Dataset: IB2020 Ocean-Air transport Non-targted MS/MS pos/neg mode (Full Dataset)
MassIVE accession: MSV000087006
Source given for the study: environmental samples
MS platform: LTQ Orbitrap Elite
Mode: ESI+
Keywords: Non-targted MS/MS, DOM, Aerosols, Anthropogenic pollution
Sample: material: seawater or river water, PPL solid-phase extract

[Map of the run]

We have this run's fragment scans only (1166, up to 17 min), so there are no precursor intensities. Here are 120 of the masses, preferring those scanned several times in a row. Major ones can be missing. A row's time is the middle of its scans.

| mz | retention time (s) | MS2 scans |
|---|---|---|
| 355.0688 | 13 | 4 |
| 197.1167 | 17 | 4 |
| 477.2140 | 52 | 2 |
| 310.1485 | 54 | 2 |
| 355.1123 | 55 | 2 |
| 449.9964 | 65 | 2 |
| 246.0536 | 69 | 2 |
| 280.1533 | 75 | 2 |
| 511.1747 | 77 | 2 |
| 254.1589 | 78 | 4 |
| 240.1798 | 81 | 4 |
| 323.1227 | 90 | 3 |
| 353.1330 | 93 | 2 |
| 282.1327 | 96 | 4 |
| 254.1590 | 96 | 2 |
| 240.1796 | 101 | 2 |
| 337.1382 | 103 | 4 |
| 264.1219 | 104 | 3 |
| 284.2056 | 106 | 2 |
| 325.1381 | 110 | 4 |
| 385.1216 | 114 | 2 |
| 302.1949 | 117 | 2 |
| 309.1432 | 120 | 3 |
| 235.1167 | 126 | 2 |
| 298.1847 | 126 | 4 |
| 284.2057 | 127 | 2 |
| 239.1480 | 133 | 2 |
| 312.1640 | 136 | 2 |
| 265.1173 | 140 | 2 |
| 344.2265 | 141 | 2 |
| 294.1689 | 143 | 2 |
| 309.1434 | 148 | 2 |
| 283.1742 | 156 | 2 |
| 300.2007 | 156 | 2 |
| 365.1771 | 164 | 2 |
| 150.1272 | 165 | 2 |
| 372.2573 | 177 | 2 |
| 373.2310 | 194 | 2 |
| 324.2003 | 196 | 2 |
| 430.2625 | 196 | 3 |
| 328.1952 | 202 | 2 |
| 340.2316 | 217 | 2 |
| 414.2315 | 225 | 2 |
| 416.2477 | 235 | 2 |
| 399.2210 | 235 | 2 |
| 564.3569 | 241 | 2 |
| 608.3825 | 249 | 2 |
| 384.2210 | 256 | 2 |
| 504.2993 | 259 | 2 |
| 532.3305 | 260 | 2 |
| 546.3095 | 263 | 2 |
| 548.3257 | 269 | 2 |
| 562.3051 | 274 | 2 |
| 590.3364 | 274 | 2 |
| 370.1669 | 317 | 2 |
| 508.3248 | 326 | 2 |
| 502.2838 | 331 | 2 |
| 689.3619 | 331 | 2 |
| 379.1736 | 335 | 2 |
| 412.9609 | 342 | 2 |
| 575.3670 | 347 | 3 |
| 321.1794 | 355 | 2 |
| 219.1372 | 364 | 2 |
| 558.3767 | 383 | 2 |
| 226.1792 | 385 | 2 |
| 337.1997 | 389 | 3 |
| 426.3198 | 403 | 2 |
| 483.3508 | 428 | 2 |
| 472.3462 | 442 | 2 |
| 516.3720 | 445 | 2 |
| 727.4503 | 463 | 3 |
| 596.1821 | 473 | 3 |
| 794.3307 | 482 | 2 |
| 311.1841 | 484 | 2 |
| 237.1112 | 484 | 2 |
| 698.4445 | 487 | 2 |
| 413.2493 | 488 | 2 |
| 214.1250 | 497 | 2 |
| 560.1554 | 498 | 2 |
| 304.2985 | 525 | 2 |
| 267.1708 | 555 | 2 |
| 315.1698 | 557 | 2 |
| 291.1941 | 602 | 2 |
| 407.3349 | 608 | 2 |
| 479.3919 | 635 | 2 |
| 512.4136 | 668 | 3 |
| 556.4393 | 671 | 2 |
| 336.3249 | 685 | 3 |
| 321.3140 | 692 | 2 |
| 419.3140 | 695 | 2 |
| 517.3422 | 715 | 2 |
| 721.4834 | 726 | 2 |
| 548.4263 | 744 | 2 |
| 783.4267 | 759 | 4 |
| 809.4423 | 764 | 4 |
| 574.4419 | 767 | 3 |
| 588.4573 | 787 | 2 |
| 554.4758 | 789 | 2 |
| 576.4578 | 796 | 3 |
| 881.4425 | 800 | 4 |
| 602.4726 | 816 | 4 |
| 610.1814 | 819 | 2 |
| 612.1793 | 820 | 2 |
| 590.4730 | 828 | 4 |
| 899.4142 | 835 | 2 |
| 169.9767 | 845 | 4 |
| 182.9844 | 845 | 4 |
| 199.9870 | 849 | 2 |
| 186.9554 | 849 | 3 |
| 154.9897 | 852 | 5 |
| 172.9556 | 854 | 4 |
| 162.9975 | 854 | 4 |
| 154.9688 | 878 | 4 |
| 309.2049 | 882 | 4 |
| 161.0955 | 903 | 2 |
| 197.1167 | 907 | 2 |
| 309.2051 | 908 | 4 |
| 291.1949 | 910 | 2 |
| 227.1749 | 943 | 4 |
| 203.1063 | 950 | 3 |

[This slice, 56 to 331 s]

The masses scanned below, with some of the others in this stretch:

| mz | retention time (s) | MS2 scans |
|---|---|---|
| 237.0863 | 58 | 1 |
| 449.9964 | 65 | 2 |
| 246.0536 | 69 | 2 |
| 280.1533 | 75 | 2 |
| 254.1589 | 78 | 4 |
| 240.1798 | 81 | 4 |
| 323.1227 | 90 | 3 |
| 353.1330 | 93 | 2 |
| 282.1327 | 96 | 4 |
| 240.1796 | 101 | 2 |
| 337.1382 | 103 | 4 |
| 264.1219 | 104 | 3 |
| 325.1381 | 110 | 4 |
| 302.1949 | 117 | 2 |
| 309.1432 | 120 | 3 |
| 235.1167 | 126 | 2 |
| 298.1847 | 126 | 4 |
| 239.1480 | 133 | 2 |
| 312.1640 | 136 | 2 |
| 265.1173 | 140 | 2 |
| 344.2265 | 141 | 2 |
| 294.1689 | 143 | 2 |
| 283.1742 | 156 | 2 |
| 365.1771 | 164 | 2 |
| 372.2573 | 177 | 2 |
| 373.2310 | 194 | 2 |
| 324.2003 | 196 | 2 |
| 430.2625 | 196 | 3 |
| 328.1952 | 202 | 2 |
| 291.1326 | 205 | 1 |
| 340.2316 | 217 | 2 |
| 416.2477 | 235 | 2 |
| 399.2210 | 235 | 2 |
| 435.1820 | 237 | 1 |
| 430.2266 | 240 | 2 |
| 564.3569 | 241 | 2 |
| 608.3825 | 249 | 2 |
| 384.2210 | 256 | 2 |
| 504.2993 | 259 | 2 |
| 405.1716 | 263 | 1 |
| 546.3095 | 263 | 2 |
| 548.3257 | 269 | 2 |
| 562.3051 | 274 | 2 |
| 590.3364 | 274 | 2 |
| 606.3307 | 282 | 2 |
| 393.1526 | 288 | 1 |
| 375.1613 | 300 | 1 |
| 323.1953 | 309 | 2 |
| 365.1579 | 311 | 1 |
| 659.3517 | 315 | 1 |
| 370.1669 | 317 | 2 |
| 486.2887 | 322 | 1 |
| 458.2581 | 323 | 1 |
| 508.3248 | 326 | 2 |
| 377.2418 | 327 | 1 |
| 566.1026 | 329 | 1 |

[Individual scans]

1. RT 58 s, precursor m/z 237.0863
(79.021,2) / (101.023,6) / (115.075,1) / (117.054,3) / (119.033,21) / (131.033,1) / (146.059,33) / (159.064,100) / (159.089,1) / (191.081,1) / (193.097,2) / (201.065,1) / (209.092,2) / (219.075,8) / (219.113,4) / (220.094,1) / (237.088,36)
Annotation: Composition C11H13N2O4+; not identified further.
Possible structures for C11H12N2O4 [M+H]+ (probability): 3-(3-hydroxy-2-oxo-2,3-dihydro-1H-indol-3-yl)-alanine, NC(CC1(O)C(=O)Nc2ccccc21)C(=O)O: 0.13; other: 0.87
Peaks: 237.088 C11H13N2O4+ precursor; 219.075 C11H11N2O3+ (loss of H2O); 159.064 C7H11O4+ (loss of C4H2N2); 146.059 C9H8NO+ (loss of C2H5NO3); 119.033 C4H7O4+ (loss of C7H6N2); 101.023 C4H5O3+ (loss of C7H8N2O)

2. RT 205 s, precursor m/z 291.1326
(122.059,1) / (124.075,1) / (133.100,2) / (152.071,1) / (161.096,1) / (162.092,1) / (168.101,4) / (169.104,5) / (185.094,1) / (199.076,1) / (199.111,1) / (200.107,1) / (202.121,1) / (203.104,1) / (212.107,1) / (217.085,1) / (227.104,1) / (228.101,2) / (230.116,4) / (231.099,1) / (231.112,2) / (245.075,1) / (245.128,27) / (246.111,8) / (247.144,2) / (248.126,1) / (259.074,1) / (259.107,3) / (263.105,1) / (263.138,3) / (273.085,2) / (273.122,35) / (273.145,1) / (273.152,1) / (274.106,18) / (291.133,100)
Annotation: Composition C15H19N2O4+; not identified further.
Peaks: 291.133 C15H19N2O4+ precursor; 274.106 C15H16NO4+ (loss of NH3); 273.122 C15H17N2O3+ (loss of H2O); 263.138 C14H19N2O3+ (loss of CO); 259.107 C14H15N2O3+ (loss of CH4O); 246.111 C14H16NO3+ (loss of CH3NO); 245.128 C14H17N2O2+ (loss of CH2O2); 230.116 C14H16NO2+ (loss of CH3NO2); 228.101 C14H14NO2+ (loss of CH5NO2); 203.104 C13H15O2+ (loss of C2H4N2O2); 168.101 C9H14NO2+ (loss of C6H5NO2); 133.100 C10H13+ (loss of C5H6N2O4); 124.075 C7H10NO+ (loss of C8H9NO3)

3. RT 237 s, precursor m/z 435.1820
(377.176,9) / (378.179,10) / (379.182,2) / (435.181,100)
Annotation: Composition C17H32NaO11+; not identified further. Another ion of the same compound would help confirm this.

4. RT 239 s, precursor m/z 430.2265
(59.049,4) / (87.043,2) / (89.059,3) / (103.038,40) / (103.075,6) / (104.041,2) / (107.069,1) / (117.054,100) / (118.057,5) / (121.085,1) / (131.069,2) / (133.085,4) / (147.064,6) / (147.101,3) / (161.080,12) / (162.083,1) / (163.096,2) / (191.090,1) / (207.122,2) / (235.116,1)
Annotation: Likely COC(=O)COCCOCCOCCOCCOCCOCCOCC(=O)O (C17H32O11, [M+NH4]+). Class: Carboxylic acids and derivatives.
Possible structures for C17H32O11 [M+NH4]+ (probability): COC(=O)COCCOCCOCCOCCOCCOCCOCC(=O)O: 0.74; other: 0.26
Peaks: 161.080 C7H13O4+ (piece *CCOCCOCC(=O)OC); 147.064 C6H11O4+; 117.054 C5H9O3+ (piece *CCOCC(=O)OC); 103.075 C5H11O2+; 103.038 C4H7O3+

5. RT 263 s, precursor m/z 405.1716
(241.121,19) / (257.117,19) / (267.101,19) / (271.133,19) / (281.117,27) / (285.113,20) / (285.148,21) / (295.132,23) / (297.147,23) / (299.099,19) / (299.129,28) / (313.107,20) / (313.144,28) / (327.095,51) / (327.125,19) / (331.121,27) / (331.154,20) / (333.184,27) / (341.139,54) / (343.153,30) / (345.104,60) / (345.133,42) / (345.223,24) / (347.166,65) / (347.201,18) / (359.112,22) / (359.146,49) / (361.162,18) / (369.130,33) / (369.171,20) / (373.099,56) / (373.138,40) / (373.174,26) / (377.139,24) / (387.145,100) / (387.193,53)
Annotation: Precursor loses C2H4 to 377.139, C6H6 to 327.125.

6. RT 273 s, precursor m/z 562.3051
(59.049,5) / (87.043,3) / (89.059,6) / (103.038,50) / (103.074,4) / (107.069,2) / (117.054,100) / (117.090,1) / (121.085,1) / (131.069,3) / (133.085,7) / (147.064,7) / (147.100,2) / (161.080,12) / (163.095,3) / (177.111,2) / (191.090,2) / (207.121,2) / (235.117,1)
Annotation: [M+NH4]+ of C23H44O14; best candidate, uncertain: COC(=O)COCCOCCOCCOCCOCCOCCOCCOCCOCCOCC(=O)O.
Possible structures for C23H44O14 [M+NH4]+ (probability): COC(=O)COCCOCCOCCOCCOCCOCCOCCOCCOCCOCC(=O)O: 0.63; other: 0.37
Peaks: 161.080 C7H13O4+; 147.064 C6H11O4+; 133.085 C6H13O3+; 117.054 C5H9O3+; 103.074 C5H11O2+; 103.038 C4H7O3+; 89.059 C4H9O2+; 59.049 C3H7O+

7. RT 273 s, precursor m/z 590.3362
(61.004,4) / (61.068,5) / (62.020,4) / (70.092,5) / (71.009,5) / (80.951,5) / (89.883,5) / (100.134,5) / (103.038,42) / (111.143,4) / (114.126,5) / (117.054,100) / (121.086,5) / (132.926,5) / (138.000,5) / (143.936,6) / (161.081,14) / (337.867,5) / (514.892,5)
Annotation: By mass alone: 117.054 C5H9O3+, 103.038 C4H7O3+.

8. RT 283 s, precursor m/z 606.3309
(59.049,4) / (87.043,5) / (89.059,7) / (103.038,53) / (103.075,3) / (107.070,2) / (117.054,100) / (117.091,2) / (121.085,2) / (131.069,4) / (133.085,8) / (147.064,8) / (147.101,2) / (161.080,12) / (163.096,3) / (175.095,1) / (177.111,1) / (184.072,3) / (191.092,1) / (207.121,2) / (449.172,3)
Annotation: Likely COC(=O)COCCOCCOCCOCCOCCOCCOCCOCCOCCOCCOCC(=O)O (C25H48O15, [M+NH4]+).
Possible structures for C25H48O15 [M+NH4]+ (probability): COC(=O)COCCOCCOCCOCCOCCOCCOCCOCCOCCOCCOCC(=O)O: 0.71; other: 0.29
Peaks: 161.080 C7H13O4+ (piece *CCOCCOCC(=O)OC); 147.064 C6H11O4+; 133.085 C6H13O3+; 131.069 C6H11O3+; 117.054 C5H9O3+ (piece *CCOCC(=O)OC); 103.038 C4H7O3+; 89.059 C4H9O2+; 87.043 C4H7O2+; 59.049 C3H7O+

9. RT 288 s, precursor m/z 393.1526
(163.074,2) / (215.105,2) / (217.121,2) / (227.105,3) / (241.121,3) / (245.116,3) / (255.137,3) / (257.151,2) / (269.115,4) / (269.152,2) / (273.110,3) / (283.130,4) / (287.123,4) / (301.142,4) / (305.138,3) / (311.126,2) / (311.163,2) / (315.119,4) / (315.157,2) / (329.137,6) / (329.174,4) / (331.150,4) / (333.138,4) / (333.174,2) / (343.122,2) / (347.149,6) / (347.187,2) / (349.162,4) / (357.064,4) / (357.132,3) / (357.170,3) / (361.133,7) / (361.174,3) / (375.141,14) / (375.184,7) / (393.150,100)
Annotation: Composition C20H25O8+; not identified further.
Peaks: 393.150 C20H25O8+ precursor; 375.141 C20H23O7+ (loss of H2O); 357.132 C20H21O6+ (loss of 2 H2O); 349.162 C19H25O6+ (loss of CO2); 329.137 C19H21O5+ (loss of CH2O2 + H2O); 315.157 C19H23O4+ (loss of CH2O4); 315.119 C18H19O5+ (loss of C2H6O3); 311.126 C19H19O4+; 301.142 C18H21O4+ (loss of C2H4O4); 283.130 C18H19O3+ (loss of C2H6O5); 273.110 C16H17O4+ (loss of C4H8O4); 269.152 C18H21O2+ (loss of C2H4O6); 269.115 C17H17O3+ (loss of C3H8O5); 257.151 C17H21O2+ (loss of C3H4O6); 255.137 C17H19O2+ (loss of C3H6O6); 245.116 C15H17O3+ (loss of C5H8O5); 241.121 C16H17O2+ (loss of C4H8O6); 227.105 C15H15O2+ (loss of C5H10O6); 217.121 C14H17O2+ (loss of C6H8O6); 215.105 C14H15O2+ (loss of C6H10O6); 163.074 C10H11O2+

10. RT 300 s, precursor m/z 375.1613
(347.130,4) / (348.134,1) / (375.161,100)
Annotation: C15H28NaO9+; most likely C15H28O9 as [M+Na]+. No structure assigned. Class: Carboxylic acids and derivatives. Another ion of the same compound would help confirm this.
Peaks: 375.161 C15H28NaO9+ precursor; 347.130 C13H24NaO9+ (loss of C2H4)

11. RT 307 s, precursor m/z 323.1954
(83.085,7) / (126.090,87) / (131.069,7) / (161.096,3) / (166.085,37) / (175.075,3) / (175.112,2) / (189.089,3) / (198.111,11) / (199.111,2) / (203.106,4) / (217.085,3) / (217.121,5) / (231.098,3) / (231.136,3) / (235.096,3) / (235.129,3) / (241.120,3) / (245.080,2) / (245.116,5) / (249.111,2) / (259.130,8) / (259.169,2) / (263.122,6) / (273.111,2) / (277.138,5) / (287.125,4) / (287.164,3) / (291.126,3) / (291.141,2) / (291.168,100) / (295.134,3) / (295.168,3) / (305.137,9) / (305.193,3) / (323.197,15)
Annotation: Composition C17H27N2O4+; not identified further. A better scan would help confirm this.
Peaks: 323.197 C17H27N2O4+ precursor; 291.168 C16H23N2O3+ (loss of CH4O); 245.116 C15H17O3+; 217.121 C14H17O2+ (loss of C3H10N2O2); 198.111 C10H16NO3+ (loss of C7H11NO); 166.085 C9H12NO2+ (loss of C8H15NO2); 131.069 C6H11O3+ (loss of C11H16N2O); 126.090 C7H12NO+ (loss of C10H15NO3); 83.085 C6H11+

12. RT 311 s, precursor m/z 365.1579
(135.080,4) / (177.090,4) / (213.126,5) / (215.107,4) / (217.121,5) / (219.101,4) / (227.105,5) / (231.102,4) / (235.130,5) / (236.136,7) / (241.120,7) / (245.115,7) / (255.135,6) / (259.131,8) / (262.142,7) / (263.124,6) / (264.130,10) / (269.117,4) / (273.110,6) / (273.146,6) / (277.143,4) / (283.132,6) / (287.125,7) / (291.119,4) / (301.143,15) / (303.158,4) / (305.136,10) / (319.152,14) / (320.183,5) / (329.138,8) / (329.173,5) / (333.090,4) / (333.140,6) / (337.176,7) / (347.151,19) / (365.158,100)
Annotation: Best ion formula, uncertain: C19H25O7+. A better scan would help confirm this.

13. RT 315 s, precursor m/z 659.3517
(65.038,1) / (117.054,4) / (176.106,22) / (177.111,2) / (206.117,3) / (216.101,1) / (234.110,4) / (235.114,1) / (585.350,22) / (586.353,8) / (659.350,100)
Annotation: Precursor loses C2H2O3 to 585.350. By mass alone: 117.054 C5H9O3+. Tentative formulas, best first: C36H55N2O5S2+ 0.25.

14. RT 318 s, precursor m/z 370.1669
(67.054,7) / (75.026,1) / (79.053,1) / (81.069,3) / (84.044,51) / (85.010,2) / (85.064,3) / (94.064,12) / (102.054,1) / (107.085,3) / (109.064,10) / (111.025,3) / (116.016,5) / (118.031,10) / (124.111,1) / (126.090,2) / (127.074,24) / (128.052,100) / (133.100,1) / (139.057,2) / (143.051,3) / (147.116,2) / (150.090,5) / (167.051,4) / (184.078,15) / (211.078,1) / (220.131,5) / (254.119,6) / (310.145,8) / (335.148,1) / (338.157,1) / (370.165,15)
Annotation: C18H28NO5S+; most likely C18H27NO5S as [M+H]+. No structure assigned.
Peaks: 370.165 C18H28NO5S+ precursor; 310.145 C16H24NO3S+ (loss of C2H4O2); 254.119 C13H20NO2S+ (loss of C5H8O3); 220.131 C13H18NO2+ (loss of C5H10O3S); 184.078 C9H14NOS+ (loss of C9H14O4); 167.051 C9H11OS+; 150.090 C9H12NO+; 128.052 C6H10NS+; 127.074 C7H11O2+; 118.031 C4H8NOS+; 116.016 C4H6NOS+; 109.064 C7H9O+; 94.064 C6H8N+; 84.044 C4H6NO+; 67.054 C5H7+

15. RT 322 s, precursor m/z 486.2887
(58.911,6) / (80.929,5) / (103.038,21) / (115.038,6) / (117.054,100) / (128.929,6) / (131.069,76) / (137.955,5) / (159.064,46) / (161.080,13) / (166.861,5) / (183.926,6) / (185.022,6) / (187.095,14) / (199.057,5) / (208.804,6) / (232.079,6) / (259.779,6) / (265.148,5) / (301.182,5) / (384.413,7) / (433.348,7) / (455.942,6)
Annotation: By mass alone: 159.064 C7H11O4+, 131.069 C6H11O3+, 117.054 C5H9O3+, 115.038 C5H7O3+, 103.038 C4H7O3+.

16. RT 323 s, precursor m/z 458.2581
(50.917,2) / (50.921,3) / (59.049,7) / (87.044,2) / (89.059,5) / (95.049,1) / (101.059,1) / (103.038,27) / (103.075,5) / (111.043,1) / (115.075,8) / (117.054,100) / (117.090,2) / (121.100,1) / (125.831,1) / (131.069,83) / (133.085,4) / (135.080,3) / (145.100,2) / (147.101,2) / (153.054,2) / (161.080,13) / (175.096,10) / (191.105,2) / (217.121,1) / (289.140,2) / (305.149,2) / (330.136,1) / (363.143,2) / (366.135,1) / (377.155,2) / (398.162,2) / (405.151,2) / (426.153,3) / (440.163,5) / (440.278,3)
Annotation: C19H40NO11+; most likely C19H36O11 as [M+NH4]+. No structure assigned.
Possible structures (probability): NOCCOCCOCCOCCOCCOCCOCCOCCOCCC(=O)O as [M+H]+: 0.11; COC(=O)CCOCCOCCOCCOCCOCCOCCOCC(=O)OC as [M+NH4]+: 0.04; other: 0.85
Peaks: 175.096 C8H15O4+; 161.080 C7H13O4+; 131.069 C6H11O3+; 117.054 C5H9O3+; 115.075 C6H11O2+; 103.075 C5H11O2+; 103.038 C4H7O3+; 89.059 C4H9O2+; 59.049 C3H7O+

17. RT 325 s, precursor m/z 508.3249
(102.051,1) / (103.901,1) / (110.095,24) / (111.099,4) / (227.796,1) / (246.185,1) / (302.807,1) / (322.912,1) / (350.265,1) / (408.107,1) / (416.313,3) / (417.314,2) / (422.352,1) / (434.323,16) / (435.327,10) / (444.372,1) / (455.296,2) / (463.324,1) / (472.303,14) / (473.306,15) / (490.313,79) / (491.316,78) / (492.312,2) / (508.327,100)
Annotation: Precursor loses H2O to 490.313, 2 H2O to 472.303, C2H2O3 to 434.323. By mass alone: 110.095 C7H12N+.

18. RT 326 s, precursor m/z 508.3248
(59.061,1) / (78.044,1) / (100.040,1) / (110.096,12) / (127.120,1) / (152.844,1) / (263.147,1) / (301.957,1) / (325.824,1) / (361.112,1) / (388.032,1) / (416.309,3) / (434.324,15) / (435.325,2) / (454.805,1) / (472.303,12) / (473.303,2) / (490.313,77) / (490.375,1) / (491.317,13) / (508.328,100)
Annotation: Precursor loses H2O to 490.313, 2 H2O to 472.303, C2H2O3 to 434.324. Tentative formulas, best first: C28H46NO7+ 0.93. Top candidate: [M+H]+ of C28H45NO7. Assuming C28H46NO7+: assigned ions: 490.313 C28H44NO6+, 472.303 C28H42NO5+, 434.324 C26H44NO4+, 110.096 C7H12N+.

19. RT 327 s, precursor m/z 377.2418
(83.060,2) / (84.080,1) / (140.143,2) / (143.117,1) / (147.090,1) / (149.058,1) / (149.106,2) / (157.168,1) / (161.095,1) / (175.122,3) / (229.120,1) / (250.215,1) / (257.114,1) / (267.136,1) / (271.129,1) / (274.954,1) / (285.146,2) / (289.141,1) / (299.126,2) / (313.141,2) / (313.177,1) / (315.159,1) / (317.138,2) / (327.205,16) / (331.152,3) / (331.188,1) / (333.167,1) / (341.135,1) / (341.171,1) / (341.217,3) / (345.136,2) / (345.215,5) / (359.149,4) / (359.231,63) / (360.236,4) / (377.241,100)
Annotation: Best ion formula, uncertain: C21H33N2O4+.
Peaks: 377.241 C21H33N2O4+ precursor; 359.231 C21H31N2O3+ (loss of H2O); 345.215 C20H29N2O3+ (loss of CH4O); 327.205 C20H27N2O2+; 175.122 C11H15N2+

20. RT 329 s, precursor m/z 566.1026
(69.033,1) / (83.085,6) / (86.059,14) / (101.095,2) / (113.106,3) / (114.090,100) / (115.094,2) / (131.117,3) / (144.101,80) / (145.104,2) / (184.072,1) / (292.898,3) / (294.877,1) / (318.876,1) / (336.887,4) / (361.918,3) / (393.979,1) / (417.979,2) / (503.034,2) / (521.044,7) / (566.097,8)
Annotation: By mass alone: 144.101 C7H14NO2+, 114.090 C6H12NO+, 86.059 C4H8NO+, 83.085 C6H11+.

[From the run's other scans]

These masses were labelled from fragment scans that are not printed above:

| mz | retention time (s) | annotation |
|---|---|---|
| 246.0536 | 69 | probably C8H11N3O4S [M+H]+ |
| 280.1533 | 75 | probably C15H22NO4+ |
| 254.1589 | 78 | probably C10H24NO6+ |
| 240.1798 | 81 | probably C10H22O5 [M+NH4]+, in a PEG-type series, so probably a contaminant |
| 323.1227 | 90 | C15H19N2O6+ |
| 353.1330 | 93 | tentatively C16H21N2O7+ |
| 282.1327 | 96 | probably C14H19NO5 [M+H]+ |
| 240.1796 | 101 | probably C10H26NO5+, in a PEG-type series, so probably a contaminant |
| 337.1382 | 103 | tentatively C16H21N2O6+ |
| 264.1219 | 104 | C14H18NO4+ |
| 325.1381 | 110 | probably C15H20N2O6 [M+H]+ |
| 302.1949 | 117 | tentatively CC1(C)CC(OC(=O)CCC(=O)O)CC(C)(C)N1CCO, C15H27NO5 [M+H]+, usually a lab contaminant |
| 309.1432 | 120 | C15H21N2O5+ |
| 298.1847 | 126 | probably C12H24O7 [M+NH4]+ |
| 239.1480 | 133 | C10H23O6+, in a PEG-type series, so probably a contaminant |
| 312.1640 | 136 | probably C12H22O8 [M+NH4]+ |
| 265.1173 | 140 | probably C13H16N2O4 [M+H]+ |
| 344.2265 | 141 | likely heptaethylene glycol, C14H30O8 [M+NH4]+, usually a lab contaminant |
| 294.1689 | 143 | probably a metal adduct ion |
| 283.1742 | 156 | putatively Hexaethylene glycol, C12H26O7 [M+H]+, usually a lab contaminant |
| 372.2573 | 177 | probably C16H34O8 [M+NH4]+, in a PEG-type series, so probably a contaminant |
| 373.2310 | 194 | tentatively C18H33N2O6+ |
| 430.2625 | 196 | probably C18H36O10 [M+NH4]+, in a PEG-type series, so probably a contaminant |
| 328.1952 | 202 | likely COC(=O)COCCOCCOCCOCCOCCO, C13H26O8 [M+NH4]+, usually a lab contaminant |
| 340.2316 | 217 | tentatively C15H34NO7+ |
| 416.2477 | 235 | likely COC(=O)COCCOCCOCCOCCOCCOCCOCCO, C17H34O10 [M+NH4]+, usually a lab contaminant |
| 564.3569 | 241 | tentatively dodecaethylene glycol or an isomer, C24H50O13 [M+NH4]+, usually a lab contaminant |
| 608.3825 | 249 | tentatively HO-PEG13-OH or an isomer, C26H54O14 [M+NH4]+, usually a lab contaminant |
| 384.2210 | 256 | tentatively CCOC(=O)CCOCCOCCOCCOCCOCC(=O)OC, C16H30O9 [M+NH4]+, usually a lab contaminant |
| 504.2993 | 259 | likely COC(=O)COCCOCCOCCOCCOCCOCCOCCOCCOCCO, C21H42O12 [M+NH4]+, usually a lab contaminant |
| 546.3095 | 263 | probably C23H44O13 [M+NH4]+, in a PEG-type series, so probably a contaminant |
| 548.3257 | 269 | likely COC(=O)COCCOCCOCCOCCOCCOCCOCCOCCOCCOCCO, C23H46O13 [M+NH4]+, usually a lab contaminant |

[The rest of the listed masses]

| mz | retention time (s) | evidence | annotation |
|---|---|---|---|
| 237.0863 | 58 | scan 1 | C11H13N2O4+ |
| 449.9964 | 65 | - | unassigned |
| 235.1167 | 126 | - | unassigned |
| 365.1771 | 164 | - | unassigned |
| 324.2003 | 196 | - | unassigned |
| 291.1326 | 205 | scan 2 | C15H19N2O4+ |
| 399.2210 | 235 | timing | probably [M+H]+ of the molecule that gives 416.2477 (likely COC(=O)COCCOCCOCCOCCOCCOCCOCCO), usually a lab contaminant |
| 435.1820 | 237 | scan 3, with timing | probably [M+Na]+ of the molecule that gives 430.2266 (likely COC(=O)COCCOCCOCCOCCOCCOCCOCC(=O)O), usually a lab contaminant |
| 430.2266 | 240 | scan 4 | likely COC(=O)COCCOCCOCCOCCOCCOCCOCC(=O)O, C17H32O11 [M+NH4]+, usually a lab contaminant |
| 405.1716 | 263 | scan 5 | unassigned |
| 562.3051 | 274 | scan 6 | tentatively COC(=O)COCCOCCOCCOCCOCCOCCOCCOCCOCCOCC(=O)O, C23H44O14 [M+NH4]+, usually a lab contaminant |
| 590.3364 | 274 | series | probably a PEG-type polymer or detergent, in a series with steps of C2H4O |
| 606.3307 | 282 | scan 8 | likely COC(=O)COCCOCCOCCOCCOCCOCCOCCOCCOCCOCCOCC(=O)O, C25H48O15 [M+NH4]+, usually a lab contaminant |
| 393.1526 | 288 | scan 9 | C20H25O8+ |
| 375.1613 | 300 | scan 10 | probably C15H28O9 [M+Na]+ |
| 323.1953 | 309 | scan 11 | probably C17H27N2O4+ |
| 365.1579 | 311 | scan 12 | tentatively C19H25O7+ |
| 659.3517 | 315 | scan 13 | unassigned |
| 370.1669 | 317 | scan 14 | probably C18H27NO5S [M+H]+ |
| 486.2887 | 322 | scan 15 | unassigned |
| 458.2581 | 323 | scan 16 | probably C19H36O11 [M+NH4]+, in a PEG-type series, so probably a contaminant |
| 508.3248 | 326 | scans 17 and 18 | unassigned |
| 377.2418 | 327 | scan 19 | tentatively C21H33N2O4+ |
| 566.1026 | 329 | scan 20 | unassigned |

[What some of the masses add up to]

- At 235 s, 2 masses probably come from one molecule, likely COC(=O)COCCOCCOCCOCCOCCOCCOCCO (C17H34O10), usually a lab contaminant: 416.2477 [M+NH4]+ and 399.2210 [M+H]+.
- At 240 s, 2 masses probably come from one molecule, likely COC(=O)COCCOCCOCCOCCOCCOCCOCC(=O)O (C17H32O11), usually a lab contaminant: 430.2266 [M+NH4]+ and 435.1820 [M+Na]+.